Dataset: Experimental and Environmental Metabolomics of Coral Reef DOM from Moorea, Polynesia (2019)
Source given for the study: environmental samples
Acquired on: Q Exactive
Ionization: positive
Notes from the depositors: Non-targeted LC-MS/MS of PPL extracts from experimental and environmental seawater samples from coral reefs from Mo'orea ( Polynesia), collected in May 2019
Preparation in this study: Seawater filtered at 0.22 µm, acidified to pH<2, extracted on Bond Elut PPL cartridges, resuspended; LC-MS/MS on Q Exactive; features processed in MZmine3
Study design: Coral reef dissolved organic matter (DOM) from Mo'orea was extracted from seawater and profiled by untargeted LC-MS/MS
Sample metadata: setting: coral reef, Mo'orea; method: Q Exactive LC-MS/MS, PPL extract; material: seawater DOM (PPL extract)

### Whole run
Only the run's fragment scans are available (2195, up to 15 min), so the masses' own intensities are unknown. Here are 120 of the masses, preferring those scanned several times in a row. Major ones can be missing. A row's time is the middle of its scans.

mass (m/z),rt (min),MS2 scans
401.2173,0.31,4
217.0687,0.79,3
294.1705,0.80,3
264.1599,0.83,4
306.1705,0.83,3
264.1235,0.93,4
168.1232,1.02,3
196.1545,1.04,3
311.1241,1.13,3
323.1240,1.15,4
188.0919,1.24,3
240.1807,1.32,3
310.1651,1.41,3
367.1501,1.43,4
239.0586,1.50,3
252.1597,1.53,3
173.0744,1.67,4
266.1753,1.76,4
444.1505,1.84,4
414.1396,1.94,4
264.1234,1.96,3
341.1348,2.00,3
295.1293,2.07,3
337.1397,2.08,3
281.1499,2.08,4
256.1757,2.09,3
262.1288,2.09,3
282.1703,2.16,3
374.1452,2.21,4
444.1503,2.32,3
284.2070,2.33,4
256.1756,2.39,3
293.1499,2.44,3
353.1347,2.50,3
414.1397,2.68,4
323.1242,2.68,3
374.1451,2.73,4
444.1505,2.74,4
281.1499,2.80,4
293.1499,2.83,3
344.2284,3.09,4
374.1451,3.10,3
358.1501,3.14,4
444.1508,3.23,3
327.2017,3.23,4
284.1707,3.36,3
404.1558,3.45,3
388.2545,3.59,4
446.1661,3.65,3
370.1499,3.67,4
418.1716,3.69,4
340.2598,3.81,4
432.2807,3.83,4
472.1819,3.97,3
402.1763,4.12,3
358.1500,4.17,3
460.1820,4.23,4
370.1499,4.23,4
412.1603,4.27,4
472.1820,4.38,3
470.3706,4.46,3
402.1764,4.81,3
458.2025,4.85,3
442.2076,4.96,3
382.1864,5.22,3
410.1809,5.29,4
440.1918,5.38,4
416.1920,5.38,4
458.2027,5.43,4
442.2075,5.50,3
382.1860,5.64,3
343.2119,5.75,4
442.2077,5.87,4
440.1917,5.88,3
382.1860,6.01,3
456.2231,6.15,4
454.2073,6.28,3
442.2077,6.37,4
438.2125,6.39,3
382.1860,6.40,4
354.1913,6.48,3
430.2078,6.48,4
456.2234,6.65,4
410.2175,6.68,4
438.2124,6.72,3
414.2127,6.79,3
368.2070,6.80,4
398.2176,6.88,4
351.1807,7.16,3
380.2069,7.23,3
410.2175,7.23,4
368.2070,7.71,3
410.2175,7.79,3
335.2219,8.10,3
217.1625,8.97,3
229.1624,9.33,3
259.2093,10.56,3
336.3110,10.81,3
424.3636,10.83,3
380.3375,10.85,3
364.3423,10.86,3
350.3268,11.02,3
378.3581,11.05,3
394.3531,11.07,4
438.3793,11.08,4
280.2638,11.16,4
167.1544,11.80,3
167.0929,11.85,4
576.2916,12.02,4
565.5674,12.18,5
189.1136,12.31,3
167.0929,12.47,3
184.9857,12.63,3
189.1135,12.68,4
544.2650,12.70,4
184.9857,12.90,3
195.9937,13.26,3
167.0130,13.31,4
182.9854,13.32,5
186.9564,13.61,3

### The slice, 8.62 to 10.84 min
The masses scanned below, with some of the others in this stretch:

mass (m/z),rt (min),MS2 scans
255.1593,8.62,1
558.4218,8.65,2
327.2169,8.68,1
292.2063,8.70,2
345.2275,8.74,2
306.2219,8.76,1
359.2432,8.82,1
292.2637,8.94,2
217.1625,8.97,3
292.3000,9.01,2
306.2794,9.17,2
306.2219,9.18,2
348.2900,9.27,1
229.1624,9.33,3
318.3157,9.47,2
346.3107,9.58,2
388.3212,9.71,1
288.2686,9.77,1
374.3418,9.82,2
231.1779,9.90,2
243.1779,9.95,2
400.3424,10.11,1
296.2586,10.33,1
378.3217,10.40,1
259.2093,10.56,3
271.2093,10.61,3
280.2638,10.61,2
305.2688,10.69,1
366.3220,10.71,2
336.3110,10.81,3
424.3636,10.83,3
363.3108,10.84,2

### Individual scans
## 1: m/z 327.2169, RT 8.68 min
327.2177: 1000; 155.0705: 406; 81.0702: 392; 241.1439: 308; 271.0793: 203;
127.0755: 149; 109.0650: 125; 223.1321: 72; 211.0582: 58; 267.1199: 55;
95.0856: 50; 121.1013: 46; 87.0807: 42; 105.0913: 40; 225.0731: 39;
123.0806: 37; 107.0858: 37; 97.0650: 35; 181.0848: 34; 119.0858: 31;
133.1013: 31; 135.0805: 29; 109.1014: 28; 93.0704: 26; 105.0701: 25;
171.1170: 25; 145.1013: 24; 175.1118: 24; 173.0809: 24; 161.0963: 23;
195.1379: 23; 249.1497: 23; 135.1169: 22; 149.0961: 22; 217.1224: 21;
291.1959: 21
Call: Assigned ions: 241.1439 C13H21O4+, 223.1321 C13H19O3+, 155.0705 C8H11O3+, 127.0755 C7H11O2+, 109.0650 C7H9O+, 81.0702 C6H9+. Best ion formula, uncertain: C18H31O5+. Confidence 0.84.

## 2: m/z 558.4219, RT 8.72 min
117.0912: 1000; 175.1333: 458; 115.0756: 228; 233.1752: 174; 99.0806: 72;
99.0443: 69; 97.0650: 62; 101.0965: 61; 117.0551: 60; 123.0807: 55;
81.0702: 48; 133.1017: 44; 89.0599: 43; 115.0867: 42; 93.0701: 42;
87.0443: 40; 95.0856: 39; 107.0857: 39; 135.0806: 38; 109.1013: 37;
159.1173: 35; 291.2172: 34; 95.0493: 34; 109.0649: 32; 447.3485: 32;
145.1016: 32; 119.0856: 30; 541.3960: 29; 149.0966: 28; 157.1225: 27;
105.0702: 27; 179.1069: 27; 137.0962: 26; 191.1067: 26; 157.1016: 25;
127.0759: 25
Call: Assigned product ions: 233.1752 C12H25O4+, 175.1333 C9H19O3+, 117.0912 C6H13O2+, 115.0756 C6H11O2+. Tentatively PPG (9), CC(O)COC(C)COC(C)COC(C)COC(C)COC(C)COC(C)COC(C)COC(C)CO (C27H56O10, [M+NH4]+). Confidence 0.64. Likely class: Organooxygen compounds.
Chance of each structure for C27H56O10 [M+NH4]+: PPG (9), CC(O)COC(C)COC(C)COC(C)COC(C)COC(C)COC(C)COC(C)COC(C)CO: 0.64; none of these: 0.36

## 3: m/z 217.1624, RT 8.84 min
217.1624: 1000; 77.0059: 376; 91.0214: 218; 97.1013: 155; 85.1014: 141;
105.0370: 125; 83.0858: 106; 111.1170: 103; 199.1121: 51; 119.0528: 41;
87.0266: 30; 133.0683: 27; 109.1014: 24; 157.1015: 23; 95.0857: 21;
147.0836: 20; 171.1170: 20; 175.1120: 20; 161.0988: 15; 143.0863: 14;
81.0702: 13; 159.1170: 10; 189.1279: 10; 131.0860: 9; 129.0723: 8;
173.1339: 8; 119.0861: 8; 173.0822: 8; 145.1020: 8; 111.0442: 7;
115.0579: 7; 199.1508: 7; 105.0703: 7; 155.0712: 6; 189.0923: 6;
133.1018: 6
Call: Ion C12H25OS+, likely [M+H]+ of C12H24OS; structure open. This scan alone may not settle the call. Confidence 0.85.

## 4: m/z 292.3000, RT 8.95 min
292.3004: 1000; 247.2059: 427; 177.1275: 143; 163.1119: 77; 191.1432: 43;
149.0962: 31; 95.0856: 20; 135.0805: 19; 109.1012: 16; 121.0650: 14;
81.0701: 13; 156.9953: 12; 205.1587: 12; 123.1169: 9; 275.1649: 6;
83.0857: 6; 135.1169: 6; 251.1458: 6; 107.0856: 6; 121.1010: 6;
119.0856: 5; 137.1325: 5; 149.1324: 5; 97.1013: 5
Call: No annotation.

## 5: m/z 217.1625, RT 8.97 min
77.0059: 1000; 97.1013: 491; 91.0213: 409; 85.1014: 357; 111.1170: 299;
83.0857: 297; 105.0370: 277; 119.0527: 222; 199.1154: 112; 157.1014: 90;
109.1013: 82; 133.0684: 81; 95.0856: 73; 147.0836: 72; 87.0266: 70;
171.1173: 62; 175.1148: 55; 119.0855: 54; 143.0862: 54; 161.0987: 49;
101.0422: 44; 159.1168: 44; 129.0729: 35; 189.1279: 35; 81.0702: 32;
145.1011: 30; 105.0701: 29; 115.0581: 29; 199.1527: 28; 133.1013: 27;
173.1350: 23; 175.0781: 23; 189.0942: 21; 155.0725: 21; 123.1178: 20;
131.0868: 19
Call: Candidate ion formulas, none certain: C12H25OS+, score 0.78. The first would be C12H24OS as [M+H]+. If C12H25OS+: assigned ions: 97.1013 C7H13+, 91.0213 C3H7OS+, 85.1014 C6H13+, 77.0059 C2H5OS+.

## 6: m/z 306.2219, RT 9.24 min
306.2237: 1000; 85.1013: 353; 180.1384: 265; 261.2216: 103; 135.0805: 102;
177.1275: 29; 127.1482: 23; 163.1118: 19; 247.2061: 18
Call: By mass alone: 127.1482 C9H19+, 85.1013 C6H13+.

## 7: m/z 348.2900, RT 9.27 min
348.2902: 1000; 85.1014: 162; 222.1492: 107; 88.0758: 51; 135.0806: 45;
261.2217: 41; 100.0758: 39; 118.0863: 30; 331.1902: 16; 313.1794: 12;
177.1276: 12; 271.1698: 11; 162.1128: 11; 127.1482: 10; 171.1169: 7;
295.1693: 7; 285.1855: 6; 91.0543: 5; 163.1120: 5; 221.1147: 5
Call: Fragments: 222.1492 C13H20NO2+, 135.0806 C9H11O+, 88.0758 C4H10NO+, 85.1014 C6H13+. Composition C22H38NO2+; not identified further. Confidence 1.00. Likely class: Benzene and substituted derivatives.

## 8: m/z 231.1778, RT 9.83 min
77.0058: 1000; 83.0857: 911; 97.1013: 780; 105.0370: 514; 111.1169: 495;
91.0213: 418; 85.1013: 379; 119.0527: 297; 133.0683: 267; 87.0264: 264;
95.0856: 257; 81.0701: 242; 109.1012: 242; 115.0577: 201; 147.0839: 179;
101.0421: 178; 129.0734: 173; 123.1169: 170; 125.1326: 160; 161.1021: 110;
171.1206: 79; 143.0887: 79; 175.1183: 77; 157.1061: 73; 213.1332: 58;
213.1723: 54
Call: Candidate ion formulas, none certain: C13H27OS+, score 0.81. The first would be C13H26OS as [M+H]+. If C13H27OS+: fragment formulas: 105.0370 C4H9OS+, 97.1013 C7H13+, 83.0857 C6H11+, 77.0058 C2H5OS+.

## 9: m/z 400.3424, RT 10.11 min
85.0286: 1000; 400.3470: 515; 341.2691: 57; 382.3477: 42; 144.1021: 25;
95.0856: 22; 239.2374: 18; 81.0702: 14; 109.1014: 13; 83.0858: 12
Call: Fragments: 341.2691 C20H37O4+, 239.2374 C16H31O+, 144.1021 C7H14NO2+, 95.0856 C7H11+, 85.0286 C4H5O2+, 83.0858 C6H11+. CAR 16:0, C23H45NO4, [M+H]+ (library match). (acylcarnitine)

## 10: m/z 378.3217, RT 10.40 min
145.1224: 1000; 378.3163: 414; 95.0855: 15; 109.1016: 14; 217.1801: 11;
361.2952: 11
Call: Best ion formula, uncertain: C20H44NO5+. Confidence 0.54.

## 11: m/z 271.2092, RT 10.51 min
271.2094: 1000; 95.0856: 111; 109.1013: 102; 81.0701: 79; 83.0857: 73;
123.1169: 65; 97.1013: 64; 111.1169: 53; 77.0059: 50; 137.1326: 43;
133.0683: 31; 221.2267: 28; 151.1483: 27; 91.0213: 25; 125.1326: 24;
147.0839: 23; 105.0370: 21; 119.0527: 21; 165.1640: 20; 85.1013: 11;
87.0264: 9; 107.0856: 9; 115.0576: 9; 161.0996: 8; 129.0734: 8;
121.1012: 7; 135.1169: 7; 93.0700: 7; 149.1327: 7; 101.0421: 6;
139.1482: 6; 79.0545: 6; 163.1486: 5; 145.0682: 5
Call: Peaks explained: 123.1169 C9H15+, 109.1013 C8H13+, 97.1013 C7H13+, 95.0856 C7H11+, 83.0857 C6H11+, 81.0701 C6H9+. Ion C16H31OS+, likely [M+H]+ of C16H30OS; structure open. Confidence 0.88.

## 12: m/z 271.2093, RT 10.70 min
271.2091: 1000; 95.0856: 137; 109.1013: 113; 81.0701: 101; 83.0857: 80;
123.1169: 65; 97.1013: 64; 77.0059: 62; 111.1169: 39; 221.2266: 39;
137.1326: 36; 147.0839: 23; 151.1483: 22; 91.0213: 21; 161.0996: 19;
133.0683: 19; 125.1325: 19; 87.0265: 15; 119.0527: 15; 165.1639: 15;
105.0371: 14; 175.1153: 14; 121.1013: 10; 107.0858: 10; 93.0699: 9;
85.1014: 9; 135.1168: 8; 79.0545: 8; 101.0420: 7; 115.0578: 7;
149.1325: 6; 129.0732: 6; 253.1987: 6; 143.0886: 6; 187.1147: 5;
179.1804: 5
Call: Assigned product ions: 123.1169 C9H15+, 109.1013 C8H13+, 97.1013 C7H13+, 95.0856 C7H11+, 83.0857 C6H11+, 81.0701 C6H9+. Ion C16H31OS+, likely [M+H]+ of C16H30OS; structure open. Confidence 0.88.

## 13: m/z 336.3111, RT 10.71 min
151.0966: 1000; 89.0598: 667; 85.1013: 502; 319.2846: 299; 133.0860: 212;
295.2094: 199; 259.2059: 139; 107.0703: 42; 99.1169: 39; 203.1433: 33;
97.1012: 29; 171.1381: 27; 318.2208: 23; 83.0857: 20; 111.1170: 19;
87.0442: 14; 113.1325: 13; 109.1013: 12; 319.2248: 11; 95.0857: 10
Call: Precursor loses NH3 to 319.2846. Assigned product ions: 319.2846 C18H39O4+, 151.0966 C6H15O4+, 107.0703 C4H11O3+, 85.1013 C6H13+. Likely Triethylene Glycol Monododecyl Ether, CCCCCCCCCCCCOCCOCCOCCO or a close isomer (C18H38O4, [M+NH4]+). Confidence 0.72. Likely class: Organooxygen compounds.

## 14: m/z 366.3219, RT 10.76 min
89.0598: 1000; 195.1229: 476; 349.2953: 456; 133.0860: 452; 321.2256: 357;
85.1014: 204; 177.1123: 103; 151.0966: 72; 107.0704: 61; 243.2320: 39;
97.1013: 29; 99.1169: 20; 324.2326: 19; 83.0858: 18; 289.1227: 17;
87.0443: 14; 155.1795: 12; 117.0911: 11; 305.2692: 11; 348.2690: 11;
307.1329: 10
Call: Precursor loses NH3 to 349.2953. By mass alone: 151.0966 C6H15O4+, 133.0860 C6H13O3+, 107.0704 C4H11O3+, 89.0598 C4H9O2+, 85.1014 C6H13+. Commonly read as 133.0860 (polyethylene glycol unit), 89.0598 (polyethylene glycol unit), though other structures fit.

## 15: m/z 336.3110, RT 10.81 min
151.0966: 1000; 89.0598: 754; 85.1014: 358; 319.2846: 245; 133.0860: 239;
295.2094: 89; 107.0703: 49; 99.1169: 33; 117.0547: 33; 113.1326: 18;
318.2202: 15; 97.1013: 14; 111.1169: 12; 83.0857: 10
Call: Precursor loses NH3 to 319.2846. Assigned product ions: 319.2846 C18H39O4+, 151.0966 C6H15O4+, 107.0703 C4H11O3+, 85.1014 C6H13+. Likely Triethylene Glycol Monododecyl Ether, CCCCCCCCCCCCOCCOCCOCCO or a close isomer (C18H38O4, [M+NH4]+). Confidence 0.72. Likely class: Organooxygen compounds.

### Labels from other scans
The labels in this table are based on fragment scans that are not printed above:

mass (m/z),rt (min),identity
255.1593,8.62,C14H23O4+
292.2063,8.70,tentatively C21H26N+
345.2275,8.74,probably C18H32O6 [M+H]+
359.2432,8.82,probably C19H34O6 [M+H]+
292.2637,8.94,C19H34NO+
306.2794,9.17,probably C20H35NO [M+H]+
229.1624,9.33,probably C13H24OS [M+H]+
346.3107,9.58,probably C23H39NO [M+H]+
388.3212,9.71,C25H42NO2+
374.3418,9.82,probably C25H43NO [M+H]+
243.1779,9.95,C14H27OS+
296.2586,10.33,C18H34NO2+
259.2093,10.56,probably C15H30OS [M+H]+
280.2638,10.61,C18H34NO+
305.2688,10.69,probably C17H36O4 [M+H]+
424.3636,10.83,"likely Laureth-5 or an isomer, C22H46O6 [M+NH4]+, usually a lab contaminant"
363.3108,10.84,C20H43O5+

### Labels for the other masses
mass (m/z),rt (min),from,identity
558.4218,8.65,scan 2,"tentatively PPG (9), C27H56O10 [M+NH4]+, usually a lab contaminant"
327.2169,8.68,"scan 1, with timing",probably [M+H-H2O]+ of the molecule that gives 345.2275 (C18H32O6)
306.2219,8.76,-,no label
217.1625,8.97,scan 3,probably C12H24OS [M+H]+
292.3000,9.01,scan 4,no label
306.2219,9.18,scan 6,no label
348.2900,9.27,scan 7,C22H38NO2+
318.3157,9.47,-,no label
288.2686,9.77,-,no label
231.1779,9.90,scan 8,no label
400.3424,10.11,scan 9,"putatively CAR 16:0, C23H45NO4 [M+H]+"
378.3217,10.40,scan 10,tentatively C20H44NO5+
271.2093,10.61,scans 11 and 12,probably C16H30OS [M+H]+
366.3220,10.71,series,"likely a PEG-type polymer or detergent, in a series 44.026 Da apart in neutral mass"
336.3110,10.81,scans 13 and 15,"likely Triethylene Glycol Monododecyl Ether or an isomer, C18H38O4 [M+NH4]+, usually a lab contaminant"

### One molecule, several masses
- At 8.74 min, 2 masses probably come from one molecule, C18H32O6: 345.2275 [M+H]+ and 327.2169 [M+H-H2O]+.